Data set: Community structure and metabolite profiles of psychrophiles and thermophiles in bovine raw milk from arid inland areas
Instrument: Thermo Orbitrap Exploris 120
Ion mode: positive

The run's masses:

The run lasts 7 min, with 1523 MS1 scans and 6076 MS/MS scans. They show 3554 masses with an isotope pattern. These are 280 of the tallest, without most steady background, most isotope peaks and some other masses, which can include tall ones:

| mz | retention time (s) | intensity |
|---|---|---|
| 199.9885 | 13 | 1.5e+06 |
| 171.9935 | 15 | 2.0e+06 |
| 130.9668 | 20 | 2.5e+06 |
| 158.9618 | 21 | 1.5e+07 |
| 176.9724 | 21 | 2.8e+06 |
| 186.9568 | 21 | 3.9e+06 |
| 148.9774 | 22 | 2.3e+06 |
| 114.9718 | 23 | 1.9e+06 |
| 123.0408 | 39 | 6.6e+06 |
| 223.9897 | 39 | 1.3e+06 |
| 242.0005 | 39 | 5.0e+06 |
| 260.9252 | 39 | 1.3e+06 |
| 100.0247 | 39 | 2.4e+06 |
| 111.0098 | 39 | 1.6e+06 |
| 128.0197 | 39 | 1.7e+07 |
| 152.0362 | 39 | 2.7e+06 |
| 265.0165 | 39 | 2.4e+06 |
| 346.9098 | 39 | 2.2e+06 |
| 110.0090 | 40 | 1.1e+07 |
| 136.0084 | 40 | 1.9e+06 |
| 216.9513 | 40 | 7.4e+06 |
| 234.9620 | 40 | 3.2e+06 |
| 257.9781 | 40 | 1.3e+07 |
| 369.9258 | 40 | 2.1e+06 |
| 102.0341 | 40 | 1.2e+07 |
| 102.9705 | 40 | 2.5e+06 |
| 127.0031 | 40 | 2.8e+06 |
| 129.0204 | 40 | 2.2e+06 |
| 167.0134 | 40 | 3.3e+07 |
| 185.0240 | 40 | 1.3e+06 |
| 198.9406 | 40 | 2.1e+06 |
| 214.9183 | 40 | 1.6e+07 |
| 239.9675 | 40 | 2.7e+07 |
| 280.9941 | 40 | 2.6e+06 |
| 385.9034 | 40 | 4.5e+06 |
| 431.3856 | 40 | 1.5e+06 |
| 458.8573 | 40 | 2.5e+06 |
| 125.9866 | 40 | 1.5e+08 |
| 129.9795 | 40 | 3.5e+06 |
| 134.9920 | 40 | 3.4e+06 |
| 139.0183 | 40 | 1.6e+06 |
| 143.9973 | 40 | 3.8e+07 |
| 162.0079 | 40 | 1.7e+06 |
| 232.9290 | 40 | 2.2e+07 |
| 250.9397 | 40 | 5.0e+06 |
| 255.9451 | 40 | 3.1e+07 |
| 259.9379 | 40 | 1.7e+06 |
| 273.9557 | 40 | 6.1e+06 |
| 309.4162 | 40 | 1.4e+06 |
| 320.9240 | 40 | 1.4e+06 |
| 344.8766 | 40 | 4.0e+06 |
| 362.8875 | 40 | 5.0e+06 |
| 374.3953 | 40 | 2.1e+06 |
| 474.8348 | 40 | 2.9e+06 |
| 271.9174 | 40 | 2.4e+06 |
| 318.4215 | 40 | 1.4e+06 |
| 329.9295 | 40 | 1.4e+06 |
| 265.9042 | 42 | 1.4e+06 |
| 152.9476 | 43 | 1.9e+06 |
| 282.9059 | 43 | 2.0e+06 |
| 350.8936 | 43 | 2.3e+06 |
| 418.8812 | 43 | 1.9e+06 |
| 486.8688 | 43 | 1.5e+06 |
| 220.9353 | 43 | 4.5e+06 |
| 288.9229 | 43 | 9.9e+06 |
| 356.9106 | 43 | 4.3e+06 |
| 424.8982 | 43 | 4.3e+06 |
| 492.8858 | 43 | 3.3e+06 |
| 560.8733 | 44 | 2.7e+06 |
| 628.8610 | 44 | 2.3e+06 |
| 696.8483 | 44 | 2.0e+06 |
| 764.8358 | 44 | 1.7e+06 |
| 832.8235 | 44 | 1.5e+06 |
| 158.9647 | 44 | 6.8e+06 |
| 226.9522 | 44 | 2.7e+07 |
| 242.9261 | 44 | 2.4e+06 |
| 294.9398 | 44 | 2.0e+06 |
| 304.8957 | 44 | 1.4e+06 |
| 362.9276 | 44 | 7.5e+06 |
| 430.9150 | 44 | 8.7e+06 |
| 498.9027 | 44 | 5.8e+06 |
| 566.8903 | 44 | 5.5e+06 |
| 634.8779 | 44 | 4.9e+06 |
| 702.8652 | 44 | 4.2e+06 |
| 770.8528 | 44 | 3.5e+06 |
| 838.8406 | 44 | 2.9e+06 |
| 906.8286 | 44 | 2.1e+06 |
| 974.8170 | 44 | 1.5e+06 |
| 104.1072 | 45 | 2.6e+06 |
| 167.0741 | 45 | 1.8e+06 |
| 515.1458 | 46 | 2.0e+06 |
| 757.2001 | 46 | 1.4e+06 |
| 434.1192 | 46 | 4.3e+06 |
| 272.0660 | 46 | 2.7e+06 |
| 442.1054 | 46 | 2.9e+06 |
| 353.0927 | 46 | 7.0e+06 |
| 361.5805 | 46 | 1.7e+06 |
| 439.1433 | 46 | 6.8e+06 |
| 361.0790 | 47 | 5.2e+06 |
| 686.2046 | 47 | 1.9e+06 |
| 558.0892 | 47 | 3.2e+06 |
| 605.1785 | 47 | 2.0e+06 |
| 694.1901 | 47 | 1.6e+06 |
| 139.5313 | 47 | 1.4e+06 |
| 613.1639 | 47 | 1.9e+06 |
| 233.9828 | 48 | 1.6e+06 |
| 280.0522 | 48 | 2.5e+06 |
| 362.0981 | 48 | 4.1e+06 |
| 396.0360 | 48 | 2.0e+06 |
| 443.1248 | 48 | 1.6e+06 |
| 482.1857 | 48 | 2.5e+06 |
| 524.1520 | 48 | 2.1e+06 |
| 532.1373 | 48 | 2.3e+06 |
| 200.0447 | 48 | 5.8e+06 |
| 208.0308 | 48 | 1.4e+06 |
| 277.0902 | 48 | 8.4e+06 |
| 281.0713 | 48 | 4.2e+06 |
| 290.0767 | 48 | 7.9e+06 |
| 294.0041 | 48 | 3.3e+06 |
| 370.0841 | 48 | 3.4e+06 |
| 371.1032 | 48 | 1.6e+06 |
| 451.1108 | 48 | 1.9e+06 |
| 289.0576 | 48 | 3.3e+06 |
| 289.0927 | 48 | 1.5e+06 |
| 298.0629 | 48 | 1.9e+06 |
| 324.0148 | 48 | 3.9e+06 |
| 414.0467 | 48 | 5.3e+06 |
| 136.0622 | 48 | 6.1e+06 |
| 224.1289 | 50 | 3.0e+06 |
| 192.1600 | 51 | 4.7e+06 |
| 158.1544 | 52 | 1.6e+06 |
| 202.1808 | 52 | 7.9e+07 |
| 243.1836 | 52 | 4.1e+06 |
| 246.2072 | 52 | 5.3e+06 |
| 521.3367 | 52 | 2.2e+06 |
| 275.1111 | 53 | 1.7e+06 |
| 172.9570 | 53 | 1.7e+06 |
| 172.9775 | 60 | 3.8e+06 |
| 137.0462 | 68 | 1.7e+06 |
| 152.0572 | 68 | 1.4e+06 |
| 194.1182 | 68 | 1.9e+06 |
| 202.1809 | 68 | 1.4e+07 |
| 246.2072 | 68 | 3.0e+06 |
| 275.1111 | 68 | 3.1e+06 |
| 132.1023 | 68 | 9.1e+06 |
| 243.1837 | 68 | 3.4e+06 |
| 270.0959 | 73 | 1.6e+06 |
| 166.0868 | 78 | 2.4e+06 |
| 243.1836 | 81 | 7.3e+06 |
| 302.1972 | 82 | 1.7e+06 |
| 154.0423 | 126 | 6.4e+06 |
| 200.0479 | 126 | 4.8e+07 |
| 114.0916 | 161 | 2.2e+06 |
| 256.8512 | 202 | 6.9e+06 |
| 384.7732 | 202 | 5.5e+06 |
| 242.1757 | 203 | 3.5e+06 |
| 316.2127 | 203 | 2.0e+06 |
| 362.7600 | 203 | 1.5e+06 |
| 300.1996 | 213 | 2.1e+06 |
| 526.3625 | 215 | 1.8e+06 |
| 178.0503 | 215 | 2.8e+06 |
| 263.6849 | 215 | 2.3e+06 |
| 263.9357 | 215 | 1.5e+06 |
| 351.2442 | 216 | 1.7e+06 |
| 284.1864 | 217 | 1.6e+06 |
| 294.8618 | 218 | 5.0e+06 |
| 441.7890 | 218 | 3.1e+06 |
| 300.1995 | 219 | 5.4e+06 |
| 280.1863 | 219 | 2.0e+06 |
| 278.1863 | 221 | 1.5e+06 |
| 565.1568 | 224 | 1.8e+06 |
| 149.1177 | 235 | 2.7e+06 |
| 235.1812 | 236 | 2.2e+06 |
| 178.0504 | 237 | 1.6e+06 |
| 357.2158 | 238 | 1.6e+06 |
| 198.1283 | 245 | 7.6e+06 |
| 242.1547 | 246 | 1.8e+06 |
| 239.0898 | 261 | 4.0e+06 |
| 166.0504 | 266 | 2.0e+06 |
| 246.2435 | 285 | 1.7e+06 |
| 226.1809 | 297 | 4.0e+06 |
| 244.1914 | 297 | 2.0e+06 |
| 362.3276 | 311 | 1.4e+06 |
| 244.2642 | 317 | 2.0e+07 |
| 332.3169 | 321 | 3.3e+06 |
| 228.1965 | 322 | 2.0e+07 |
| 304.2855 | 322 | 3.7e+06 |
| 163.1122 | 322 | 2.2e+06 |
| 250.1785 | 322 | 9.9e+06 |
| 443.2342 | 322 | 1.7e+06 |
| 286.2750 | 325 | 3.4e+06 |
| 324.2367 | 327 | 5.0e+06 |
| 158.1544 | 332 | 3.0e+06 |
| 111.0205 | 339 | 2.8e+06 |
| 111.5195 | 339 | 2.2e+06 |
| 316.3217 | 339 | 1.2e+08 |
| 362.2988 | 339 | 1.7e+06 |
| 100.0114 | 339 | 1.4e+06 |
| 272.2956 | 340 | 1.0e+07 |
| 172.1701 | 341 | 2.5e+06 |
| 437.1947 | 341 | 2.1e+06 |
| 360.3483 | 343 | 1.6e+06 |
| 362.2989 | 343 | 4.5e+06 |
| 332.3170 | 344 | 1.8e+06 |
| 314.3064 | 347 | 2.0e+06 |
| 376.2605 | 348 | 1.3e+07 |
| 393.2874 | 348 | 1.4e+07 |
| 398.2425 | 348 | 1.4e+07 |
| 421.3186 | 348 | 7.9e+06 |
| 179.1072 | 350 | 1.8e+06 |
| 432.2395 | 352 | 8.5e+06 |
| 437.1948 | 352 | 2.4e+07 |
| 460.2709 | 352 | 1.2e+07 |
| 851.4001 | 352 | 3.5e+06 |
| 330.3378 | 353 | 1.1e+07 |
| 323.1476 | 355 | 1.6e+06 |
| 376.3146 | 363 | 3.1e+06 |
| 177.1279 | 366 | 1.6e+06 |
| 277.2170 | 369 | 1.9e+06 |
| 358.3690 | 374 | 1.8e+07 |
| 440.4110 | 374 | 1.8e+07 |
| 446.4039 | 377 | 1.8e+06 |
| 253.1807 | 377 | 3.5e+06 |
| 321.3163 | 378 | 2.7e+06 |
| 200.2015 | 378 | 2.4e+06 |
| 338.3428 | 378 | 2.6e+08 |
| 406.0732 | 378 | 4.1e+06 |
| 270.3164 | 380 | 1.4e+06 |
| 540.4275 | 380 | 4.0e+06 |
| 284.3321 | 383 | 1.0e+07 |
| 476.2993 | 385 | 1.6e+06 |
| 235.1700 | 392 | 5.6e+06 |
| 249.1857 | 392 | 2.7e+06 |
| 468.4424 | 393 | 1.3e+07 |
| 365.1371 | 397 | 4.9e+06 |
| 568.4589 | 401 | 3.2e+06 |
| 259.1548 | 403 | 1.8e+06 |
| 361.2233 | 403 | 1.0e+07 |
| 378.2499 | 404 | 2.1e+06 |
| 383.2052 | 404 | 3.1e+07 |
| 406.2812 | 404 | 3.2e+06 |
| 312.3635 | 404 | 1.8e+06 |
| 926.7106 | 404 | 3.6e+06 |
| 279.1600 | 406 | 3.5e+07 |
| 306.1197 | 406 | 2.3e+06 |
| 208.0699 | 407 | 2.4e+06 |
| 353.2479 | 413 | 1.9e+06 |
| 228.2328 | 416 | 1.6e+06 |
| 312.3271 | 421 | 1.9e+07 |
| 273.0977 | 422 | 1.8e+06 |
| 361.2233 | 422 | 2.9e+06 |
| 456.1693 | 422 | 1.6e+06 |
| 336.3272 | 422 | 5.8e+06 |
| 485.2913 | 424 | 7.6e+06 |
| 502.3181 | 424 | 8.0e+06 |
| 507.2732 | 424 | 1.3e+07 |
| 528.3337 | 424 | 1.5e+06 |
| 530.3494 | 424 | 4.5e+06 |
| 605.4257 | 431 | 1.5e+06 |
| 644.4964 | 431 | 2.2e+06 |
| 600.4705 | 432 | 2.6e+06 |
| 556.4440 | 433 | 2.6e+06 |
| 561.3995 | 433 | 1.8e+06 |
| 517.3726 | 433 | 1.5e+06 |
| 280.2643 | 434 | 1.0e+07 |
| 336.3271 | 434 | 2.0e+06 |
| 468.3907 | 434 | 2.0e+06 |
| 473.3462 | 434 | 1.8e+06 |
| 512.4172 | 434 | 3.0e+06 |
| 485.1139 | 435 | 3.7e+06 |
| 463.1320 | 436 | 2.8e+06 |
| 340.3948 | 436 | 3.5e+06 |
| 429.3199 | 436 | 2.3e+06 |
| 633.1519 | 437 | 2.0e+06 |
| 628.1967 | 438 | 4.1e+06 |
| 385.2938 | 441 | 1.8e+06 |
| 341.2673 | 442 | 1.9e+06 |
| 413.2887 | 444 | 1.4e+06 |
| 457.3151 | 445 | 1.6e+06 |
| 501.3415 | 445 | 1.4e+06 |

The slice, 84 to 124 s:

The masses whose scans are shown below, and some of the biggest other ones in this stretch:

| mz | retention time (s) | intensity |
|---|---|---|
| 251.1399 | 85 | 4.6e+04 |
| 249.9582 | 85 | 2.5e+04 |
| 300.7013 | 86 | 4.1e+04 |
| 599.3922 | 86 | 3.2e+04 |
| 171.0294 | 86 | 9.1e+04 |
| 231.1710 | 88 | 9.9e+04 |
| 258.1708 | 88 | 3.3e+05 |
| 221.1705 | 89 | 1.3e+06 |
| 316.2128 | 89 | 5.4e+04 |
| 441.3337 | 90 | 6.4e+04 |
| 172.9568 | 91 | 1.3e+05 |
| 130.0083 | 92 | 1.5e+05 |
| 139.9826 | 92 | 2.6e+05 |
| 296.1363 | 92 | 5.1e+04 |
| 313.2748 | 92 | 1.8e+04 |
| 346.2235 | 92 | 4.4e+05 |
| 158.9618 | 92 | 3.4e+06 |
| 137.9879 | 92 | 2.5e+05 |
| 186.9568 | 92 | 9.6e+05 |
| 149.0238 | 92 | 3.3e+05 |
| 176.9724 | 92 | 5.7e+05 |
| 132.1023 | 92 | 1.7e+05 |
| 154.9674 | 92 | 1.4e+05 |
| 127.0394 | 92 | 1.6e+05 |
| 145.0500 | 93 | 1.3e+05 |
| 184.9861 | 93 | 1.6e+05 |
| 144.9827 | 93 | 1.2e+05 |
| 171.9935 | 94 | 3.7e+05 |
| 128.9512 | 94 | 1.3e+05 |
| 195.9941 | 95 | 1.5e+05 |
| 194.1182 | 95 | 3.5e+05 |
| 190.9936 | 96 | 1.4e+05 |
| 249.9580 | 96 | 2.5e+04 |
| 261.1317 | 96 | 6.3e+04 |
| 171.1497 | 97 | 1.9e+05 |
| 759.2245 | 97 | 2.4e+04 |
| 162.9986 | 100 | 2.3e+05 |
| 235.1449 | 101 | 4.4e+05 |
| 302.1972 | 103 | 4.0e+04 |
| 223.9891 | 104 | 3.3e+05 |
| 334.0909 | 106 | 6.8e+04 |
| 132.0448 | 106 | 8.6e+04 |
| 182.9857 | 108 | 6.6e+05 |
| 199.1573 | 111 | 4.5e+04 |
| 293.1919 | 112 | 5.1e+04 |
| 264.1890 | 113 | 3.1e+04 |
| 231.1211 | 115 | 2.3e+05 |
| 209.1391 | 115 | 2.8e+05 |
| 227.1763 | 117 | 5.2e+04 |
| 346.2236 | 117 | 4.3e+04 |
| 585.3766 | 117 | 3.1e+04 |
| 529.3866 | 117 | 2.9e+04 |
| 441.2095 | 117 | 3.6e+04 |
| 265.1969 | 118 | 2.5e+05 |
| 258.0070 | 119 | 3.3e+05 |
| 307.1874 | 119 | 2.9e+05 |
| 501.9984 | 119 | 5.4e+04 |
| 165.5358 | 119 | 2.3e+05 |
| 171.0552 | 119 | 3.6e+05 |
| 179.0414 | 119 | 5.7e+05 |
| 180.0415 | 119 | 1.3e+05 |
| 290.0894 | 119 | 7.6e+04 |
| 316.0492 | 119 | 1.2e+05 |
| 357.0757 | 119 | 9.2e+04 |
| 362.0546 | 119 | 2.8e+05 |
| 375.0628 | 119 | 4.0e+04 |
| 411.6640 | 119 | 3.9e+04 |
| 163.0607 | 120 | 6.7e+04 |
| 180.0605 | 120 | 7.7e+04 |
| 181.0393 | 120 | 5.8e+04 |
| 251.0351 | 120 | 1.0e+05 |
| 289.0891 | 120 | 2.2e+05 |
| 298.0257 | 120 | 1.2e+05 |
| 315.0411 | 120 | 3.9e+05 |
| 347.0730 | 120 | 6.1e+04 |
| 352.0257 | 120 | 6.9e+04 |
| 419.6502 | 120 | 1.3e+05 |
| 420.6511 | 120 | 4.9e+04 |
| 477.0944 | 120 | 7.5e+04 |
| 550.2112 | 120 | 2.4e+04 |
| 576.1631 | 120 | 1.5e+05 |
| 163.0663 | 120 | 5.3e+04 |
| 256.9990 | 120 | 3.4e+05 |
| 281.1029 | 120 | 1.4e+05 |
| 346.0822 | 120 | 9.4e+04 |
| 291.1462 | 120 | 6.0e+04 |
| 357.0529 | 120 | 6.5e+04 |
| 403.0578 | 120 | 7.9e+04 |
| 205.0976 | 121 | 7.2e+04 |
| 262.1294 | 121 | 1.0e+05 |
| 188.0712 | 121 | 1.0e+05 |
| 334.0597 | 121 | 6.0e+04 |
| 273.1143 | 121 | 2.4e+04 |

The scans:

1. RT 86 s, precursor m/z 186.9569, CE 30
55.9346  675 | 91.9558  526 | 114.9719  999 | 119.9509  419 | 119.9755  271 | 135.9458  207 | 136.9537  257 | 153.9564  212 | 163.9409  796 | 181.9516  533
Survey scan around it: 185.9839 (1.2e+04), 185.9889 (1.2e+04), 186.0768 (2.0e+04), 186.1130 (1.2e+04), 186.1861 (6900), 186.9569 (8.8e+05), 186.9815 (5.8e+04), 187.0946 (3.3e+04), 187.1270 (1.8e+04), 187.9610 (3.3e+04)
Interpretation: Reads as inorganic or metal-containing ion.

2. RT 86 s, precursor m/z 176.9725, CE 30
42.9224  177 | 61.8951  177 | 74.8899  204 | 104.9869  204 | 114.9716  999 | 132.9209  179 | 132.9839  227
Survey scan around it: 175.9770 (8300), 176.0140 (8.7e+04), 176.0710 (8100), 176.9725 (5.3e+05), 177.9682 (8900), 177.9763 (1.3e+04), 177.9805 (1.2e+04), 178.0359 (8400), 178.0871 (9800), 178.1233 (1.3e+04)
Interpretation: Reads as inorganic or metal-containing ion.

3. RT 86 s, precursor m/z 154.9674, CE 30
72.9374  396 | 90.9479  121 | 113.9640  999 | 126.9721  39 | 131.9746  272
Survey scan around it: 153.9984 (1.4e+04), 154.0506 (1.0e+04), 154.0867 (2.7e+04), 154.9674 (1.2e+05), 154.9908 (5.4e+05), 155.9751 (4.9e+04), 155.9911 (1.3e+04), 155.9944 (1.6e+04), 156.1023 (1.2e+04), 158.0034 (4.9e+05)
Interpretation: Reads as inorganic or metal-containing ion. The spectrum may be mixed.

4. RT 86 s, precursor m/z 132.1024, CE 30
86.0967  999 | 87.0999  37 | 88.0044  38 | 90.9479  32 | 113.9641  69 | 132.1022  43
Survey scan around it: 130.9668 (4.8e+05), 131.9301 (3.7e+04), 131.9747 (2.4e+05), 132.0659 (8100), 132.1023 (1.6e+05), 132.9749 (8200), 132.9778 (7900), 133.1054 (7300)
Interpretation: [M+H]+ of C6H13NO2; a weak lead is Isoleucine, CCC(C)C(N)C(=O)O or something close to it. Class: Carboxylic acids and derivatives. A better scan would help confirm this. The spectrum may be mixed.
Peak formulas, by exact mass: 132.1022 C6H14NO2+ precursor | 86.0967 C5H12N+

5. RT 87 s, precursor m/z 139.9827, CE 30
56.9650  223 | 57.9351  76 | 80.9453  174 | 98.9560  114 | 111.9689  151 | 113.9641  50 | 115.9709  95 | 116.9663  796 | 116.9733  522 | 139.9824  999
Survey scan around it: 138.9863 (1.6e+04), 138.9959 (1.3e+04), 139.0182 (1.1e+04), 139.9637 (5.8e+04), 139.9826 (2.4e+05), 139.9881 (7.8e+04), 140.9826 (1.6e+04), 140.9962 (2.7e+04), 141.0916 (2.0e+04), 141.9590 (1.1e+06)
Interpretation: Reads as inorganic or metal-containing ion.

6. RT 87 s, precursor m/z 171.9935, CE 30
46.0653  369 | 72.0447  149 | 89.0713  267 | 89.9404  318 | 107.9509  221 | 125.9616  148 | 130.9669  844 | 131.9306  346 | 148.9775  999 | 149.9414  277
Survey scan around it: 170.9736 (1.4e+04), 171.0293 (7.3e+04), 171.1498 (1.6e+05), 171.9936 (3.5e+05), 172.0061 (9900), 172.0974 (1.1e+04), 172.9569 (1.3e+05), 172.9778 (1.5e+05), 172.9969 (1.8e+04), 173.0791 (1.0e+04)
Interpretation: Reads as inorganic or metal-containing ion.

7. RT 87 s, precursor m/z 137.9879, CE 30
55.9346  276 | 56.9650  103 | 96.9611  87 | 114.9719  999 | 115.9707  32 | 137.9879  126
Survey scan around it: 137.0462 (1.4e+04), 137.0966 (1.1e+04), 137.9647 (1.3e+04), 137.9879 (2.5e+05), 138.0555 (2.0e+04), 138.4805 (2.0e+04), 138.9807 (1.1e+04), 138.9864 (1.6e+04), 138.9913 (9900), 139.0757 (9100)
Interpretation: Reads as inorganic or metal-containing ion.

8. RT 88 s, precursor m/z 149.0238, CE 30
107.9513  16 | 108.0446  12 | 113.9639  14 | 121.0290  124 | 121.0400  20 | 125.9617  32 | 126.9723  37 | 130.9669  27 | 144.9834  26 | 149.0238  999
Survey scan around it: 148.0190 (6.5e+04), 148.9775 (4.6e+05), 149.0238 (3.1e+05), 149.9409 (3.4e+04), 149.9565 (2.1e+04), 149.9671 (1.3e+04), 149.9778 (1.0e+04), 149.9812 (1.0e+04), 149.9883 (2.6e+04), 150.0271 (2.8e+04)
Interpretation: The ion is C8H5O3+. Possibly formed in the source. The spectrum may be mixed.

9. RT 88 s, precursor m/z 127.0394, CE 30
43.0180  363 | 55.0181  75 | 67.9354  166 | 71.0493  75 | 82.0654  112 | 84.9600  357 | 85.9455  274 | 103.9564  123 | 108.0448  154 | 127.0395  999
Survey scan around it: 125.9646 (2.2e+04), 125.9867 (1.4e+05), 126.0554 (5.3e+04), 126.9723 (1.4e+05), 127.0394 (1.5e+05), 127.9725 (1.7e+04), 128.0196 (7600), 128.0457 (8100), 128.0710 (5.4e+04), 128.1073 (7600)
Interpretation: The ion is C6H7O3+. The spectrum may be mixed.

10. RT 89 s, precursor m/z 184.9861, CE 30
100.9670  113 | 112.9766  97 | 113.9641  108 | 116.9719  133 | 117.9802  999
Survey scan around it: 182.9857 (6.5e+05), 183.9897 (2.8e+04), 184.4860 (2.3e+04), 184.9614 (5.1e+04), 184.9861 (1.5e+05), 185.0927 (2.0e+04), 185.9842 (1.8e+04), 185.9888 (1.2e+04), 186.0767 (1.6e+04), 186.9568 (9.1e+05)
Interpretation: Reads as inorganic or metal-containing ion.

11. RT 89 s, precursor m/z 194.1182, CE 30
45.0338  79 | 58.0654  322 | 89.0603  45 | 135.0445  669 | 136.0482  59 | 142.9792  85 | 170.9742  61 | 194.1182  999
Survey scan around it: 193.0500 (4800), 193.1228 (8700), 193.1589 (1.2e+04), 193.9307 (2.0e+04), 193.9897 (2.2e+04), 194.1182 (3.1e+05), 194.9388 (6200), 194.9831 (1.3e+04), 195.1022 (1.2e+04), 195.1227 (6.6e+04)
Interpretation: [M]+ of C11H16NO2; best candidate, uncertain: (4-carboxyphenyl)methyl-trimethylazanium, C[N+](C)(C)Cc1ccc(C(=O)O)cc1.
Peak formulas, by exact mass: 194.1182 C11H16NO2+ precursor | 135.0445 C8H7O2+ | 58.0654 C3H8N+ | 45.0338 C2H5O+
Structure candidates for C11H16NO2 [M]+, most likely first: (4-carboxyphenyl)methyl-trimethylazanium, C[N+](C)(C)Cc1ccc(C(=O)O)cc1 0.55 | (3-carboxyphenyl)methyl-trimethylazanium, C[N+](C)(C)Cc1cccc(C(=O)O)c1 0.06 | other 0.39

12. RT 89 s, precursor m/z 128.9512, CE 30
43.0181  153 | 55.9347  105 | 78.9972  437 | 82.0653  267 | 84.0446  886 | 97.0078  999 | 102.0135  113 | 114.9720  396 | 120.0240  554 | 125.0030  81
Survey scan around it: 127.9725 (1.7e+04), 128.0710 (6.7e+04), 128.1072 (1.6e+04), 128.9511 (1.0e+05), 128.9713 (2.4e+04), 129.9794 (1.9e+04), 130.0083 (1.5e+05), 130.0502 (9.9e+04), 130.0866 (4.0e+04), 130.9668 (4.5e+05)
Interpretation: No confident match or formula.

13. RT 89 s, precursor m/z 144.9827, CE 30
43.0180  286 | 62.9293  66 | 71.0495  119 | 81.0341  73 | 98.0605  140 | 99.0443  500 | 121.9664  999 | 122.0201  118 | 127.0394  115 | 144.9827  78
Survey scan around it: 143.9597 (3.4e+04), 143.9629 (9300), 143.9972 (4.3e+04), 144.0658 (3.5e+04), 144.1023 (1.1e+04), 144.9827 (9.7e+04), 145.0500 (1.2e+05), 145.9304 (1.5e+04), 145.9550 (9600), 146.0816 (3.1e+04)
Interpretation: Reads as inorganic or metal-containing ion. A better scan would help confirm this. The spectrum may be mixed.

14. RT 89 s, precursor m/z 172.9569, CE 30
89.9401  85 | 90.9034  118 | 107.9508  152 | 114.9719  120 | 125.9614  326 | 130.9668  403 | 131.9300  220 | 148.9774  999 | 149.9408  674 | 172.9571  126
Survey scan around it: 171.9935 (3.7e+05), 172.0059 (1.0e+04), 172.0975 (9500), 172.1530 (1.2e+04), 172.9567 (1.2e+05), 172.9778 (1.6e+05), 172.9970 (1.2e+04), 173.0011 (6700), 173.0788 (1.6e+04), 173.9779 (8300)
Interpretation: Reads as inorganic or metal-containing ion. The spectrum may be mixed.

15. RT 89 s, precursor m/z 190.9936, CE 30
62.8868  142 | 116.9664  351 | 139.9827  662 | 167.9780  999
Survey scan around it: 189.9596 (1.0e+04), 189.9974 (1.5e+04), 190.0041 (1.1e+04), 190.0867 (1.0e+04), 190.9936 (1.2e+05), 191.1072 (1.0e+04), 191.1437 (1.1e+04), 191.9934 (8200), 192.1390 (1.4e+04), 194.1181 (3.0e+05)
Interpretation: Reads as inorganic or metal-containing ion. A better scan would help confirm this.

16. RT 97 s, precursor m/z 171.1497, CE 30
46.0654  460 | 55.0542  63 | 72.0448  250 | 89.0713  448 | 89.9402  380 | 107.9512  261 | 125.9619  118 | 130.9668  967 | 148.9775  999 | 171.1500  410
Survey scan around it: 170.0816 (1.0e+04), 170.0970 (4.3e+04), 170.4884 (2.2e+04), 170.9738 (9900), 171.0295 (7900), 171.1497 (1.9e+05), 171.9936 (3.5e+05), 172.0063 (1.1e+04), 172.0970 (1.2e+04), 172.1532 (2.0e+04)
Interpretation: Tentative composition C9H19N2O+. Much of the strong signal is not assigned to this ion.

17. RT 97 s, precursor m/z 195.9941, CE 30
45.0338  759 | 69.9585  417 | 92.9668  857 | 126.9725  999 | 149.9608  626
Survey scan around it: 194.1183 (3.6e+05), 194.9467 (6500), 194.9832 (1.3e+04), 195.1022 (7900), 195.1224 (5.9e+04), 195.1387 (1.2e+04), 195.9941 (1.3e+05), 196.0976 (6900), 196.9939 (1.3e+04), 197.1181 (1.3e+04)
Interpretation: Reads as inorganic or metal-containing ion.

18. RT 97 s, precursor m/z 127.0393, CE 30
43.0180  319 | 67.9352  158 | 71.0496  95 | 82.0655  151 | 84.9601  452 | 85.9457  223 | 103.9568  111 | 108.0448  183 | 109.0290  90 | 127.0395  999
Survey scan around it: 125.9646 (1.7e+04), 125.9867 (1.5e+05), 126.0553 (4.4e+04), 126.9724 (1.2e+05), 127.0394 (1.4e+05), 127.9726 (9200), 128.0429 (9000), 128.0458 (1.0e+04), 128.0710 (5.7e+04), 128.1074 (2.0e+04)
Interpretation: The ion is C6H7O3+.

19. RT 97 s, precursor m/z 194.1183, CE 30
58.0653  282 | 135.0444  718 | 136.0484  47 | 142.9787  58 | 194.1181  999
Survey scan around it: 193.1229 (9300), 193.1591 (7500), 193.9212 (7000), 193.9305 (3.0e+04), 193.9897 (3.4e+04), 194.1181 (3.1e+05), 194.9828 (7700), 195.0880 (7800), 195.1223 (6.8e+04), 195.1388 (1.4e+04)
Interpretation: Ion C11H16NO2+, likely [M+H]+ of C11H15NO2; structure open.
Peak formulas, by exact mass: 194.1181 C11H16NO2+ precursor | 135.0444 C8H7O2+ | 58.0653 C3H8N+
Structure candidates for C11H15NO2 [M+H]+, most likely first: 1,3-Benzodioxolylbutanamine, CCC(N)Cc1ccc2c(c1)OCO2 0.28 | other 0.72

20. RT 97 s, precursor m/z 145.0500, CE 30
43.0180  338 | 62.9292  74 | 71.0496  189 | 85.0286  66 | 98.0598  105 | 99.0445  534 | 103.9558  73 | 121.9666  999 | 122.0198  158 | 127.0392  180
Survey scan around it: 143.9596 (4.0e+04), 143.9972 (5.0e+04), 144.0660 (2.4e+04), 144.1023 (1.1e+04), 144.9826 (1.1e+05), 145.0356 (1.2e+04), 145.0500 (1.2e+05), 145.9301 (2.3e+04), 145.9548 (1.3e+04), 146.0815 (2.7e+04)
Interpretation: The ion is C6H9O4+. Much of the strong signal is not assigned to this ion. The spectrum may be mixed.

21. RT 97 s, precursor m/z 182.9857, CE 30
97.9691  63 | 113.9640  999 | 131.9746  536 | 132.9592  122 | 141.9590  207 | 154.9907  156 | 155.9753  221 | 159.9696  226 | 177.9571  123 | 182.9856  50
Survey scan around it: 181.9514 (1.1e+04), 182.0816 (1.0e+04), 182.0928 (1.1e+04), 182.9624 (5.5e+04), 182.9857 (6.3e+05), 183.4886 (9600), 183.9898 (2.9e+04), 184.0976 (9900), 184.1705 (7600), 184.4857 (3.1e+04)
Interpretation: Reads as inorganic or metal-containing ion.

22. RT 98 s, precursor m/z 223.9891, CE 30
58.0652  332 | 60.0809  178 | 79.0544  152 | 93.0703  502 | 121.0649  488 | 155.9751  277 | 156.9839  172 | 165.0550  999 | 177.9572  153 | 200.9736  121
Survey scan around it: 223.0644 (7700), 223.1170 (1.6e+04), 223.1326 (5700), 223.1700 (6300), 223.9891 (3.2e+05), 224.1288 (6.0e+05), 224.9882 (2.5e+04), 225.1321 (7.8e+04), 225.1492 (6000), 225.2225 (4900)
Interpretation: No confident match or formula. The spectrum may be mixed.

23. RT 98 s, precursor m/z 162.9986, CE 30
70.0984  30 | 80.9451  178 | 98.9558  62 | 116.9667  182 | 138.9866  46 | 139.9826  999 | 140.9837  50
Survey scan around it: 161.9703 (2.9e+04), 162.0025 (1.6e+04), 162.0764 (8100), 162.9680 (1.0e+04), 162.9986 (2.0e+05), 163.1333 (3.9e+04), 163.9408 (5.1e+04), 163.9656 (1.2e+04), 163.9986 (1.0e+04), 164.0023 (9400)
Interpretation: Reads as inorganic or metal-containing ion.

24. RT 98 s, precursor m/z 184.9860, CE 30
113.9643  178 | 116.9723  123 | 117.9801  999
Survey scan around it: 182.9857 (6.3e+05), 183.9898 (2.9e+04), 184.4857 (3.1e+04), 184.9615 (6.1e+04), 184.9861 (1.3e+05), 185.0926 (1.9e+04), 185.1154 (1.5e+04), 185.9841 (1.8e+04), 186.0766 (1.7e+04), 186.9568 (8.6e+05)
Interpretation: Reads as inorganic or metal-containing ion. A better scan would help confirm this.

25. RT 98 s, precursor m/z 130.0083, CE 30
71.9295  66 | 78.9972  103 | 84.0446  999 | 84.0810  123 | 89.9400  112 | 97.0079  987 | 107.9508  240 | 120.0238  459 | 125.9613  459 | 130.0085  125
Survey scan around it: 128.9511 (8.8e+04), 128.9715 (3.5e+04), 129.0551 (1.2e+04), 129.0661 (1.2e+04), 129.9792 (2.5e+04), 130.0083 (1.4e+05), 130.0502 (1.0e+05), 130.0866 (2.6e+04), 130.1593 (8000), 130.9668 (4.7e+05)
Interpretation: Reads as aluminium adduct ion (AlC3H5NO3+). The spectrum may be mixed.

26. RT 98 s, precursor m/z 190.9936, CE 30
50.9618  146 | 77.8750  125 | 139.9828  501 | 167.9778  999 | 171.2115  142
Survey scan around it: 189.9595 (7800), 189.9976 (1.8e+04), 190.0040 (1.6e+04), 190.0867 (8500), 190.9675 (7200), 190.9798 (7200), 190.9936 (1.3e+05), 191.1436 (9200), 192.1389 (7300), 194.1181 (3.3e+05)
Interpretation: Reads as inorganic or metal-containing ion.

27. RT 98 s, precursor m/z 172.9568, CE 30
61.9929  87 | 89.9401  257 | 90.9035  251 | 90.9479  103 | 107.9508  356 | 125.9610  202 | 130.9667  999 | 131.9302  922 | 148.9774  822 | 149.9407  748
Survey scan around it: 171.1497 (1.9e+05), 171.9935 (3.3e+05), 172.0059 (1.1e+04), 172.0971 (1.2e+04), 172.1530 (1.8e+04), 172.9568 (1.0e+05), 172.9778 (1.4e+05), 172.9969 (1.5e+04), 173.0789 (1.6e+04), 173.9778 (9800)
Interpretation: Reads as inorganic or metal-containing ion. The spectrum may be mixed.

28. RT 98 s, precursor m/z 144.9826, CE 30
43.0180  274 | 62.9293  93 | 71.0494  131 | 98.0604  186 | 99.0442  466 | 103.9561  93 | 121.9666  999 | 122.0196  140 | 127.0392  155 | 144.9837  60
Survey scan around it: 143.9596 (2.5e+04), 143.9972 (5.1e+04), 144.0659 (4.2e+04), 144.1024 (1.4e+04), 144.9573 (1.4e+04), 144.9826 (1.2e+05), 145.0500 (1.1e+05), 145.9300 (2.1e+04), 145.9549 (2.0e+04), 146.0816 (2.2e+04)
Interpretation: Unassigned. The spectrum may be mixed.

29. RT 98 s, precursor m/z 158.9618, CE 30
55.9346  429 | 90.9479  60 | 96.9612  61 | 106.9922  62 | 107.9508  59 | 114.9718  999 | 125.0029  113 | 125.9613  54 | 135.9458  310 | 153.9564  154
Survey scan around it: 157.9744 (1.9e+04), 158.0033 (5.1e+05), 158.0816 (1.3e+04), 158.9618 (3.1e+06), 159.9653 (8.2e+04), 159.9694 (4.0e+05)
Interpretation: Reads as salt cluster ion.

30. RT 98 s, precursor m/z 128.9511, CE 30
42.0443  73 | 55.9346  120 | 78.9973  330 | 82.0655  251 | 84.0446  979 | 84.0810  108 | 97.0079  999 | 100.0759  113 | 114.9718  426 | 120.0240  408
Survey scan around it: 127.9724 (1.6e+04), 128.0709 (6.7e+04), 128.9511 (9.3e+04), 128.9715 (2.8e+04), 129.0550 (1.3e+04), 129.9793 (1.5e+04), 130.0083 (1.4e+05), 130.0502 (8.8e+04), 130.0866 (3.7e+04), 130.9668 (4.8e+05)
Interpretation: No annotation.

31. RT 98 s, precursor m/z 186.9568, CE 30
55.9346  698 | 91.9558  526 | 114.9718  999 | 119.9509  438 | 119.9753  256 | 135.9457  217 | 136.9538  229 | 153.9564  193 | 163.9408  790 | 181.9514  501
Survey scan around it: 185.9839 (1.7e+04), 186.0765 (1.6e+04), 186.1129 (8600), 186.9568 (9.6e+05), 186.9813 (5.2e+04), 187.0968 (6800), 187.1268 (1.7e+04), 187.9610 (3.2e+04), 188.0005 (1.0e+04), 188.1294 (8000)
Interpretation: Reads as inorganic or metal-containing ion.

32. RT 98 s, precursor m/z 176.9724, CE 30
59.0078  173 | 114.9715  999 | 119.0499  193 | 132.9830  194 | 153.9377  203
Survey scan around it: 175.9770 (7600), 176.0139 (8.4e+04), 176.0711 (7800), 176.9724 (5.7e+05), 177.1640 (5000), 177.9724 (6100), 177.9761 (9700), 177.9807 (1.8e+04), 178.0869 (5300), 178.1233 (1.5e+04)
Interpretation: Reads as inorganic or metal-containing ion.

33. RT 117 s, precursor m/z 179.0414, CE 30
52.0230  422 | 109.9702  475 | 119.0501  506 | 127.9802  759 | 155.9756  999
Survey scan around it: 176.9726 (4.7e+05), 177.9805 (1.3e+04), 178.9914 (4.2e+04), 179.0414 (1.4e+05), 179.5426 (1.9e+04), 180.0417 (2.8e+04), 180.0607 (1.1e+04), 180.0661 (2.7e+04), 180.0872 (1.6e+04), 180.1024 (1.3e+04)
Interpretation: Reads as multiply charged ion. This ion alone may not settle the call.

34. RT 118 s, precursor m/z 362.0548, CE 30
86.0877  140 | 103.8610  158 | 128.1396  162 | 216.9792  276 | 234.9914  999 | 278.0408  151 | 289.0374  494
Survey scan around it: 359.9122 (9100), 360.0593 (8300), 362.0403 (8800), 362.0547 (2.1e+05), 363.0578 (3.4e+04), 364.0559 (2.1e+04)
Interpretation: Tentative formulas, best first: C15H13N3O6P+, score 0.10.

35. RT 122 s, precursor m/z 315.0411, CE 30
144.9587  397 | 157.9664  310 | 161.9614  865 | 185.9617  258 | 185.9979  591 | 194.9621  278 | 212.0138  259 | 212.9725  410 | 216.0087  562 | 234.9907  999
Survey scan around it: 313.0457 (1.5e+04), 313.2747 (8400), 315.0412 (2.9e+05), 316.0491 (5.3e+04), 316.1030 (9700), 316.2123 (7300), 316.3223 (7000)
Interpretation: Losses from the precursor: C5H7NO3 to 185.9979.

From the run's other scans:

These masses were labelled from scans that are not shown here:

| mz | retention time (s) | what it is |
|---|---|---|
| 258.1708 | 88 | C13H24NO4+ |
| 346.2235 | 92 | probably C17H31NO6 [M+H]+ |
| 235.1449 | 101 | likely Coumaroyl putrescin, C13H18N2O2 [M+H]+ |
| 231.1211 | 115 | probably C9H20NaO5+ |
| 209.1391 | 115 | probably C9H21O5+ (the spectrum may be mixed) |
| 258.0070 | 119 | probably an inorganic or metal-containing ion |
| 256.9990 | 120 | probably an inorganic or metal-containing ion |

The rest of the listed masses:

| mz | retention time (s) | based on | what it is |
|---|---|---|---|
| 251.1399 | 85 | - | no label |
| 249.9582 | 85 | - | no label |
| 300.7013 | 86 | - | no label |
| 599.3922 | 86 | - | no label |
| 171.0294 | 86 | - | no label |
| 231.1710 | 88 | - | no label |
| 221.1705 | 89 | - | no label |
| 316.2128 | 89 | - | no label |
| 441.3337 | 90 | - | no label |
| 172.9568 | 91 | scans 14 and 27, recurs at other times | probably an inorganic or metal-containing ion (perhaps background, or a peak's tail) |
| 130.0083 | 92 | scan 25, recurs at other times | probably an aluminium adduct ion (perhaps background, or a peak's tail) |
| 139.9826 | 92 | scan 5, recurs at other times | probably an inorganic or metal-containing ion (perhaps background, or a peak's tail) |
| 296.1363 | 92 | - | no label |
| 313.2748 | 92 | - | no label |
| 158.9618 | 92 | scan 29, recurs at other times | probably a salt cluster ion (perhaps background, or a peak's tail) |
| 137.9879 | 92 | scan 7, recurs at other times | probably an inorganic or metal-containing ion (perhaps background, or a peak's tail) |
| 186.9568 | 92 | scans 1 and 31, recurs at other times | probably an inorganic or metal-containing ion (perhaps background, or a peak's tail) |
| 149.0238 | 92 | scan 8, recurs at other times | probably C8H5O3+ (the spectrum may be mixed) (perhaps background, or a peak's tail) |
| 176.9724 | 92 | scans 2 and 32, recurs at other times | probably an inorganic or metal-containing ion (perhaps background, or a peak's tail) |
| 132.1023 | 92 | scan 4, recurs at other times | tentatively Isoleucine or an isomer, C6H13NO2 [M+H]+ (the spectrum may be mixed) (perhaps background, or a peak's tail) |
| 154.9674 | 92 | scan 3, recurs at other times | probably an inorganic or metal-containing ion (perhaps background, or a peak's tail) |
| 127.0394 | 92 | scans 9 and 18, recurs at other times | probably C6H7O3+ (the spectrum may be mixed) (perhaps background, or a peak's tail) |
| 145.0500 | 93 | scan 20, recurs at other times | probably C6H9O4+ (the spectrum may be mixed) (perhaps background, or a peak's tail) |
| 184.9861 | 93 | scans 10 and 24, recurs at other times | probably an inorganic or metal-containing ion (perhaps background, or a peak's tail) |
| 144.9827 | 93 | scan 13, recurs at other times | probably an inorganic or metal-containing ion (perhaps background, or a peak's tail) |
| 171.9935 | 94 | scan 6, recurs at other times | probably an inorganic or metal-containing ion (perhaps background, or a peak's tail) |
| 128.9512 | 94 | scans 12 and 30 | no label |
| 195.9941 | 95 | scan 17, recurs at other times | probably an inorganic or metal-containing ion (perhaps background, or a peak's tail) |
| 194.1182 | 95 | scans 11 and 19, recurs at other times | tentatively (4-carboxyphenyl)methyl-trimethylazanium, C11H16NO2 [M]+, usually a lab contaminant (perhaps background, or a peak's tail) |
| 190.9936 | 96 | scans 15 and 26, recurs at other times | probably an inorganic or metal-containing ion (perhaps background, or a peak's tail) |
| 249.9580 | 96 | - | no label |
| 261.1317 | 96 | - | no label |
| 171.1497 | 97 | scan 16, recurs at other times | tentatively C9H19N2O+ (the spectrum may be mixed) (perhaps background, or a peak's tail) |
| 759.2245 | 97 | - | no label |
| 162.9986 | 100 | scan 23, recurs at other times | probably an inorganic or metal-containing ion (perhaps background, or a peak's tail) |
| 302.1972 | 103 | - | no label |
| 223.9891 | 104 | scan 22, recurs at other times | no label (perhaps background, or a peak's tail) |
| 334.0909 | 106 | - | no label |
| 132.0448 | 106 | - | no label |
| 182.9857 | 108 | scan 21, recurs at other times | probably an inorganic or metal-containing ion (perhaps background, or a peak's tail) |
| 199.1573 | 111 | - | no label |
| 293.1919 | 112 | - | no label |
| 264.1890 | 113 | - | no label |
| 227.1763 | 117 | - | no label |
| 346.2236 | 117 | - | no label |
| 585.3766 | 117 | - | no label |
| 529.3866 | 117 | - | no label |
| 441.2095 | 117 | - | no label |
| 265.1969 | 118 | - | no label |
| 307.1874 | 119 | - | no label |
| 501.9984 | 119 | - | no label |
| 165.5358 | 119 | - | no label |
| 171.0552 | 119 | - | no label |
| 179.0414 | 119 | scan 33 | probably a multiply charged ion |
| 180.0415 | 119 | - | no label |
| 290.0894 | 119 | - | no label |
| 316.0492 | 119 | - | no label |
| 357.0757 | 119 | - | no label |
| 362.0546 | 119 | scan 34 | no label |
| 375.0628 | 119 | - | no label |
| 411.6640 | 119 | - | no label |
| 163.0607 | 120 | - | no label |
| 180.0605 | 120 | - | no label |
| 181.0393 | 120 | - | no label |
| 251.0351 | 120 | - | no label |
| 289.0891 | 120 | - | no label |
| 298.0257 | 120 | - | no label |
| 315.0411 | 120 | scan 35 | no label |
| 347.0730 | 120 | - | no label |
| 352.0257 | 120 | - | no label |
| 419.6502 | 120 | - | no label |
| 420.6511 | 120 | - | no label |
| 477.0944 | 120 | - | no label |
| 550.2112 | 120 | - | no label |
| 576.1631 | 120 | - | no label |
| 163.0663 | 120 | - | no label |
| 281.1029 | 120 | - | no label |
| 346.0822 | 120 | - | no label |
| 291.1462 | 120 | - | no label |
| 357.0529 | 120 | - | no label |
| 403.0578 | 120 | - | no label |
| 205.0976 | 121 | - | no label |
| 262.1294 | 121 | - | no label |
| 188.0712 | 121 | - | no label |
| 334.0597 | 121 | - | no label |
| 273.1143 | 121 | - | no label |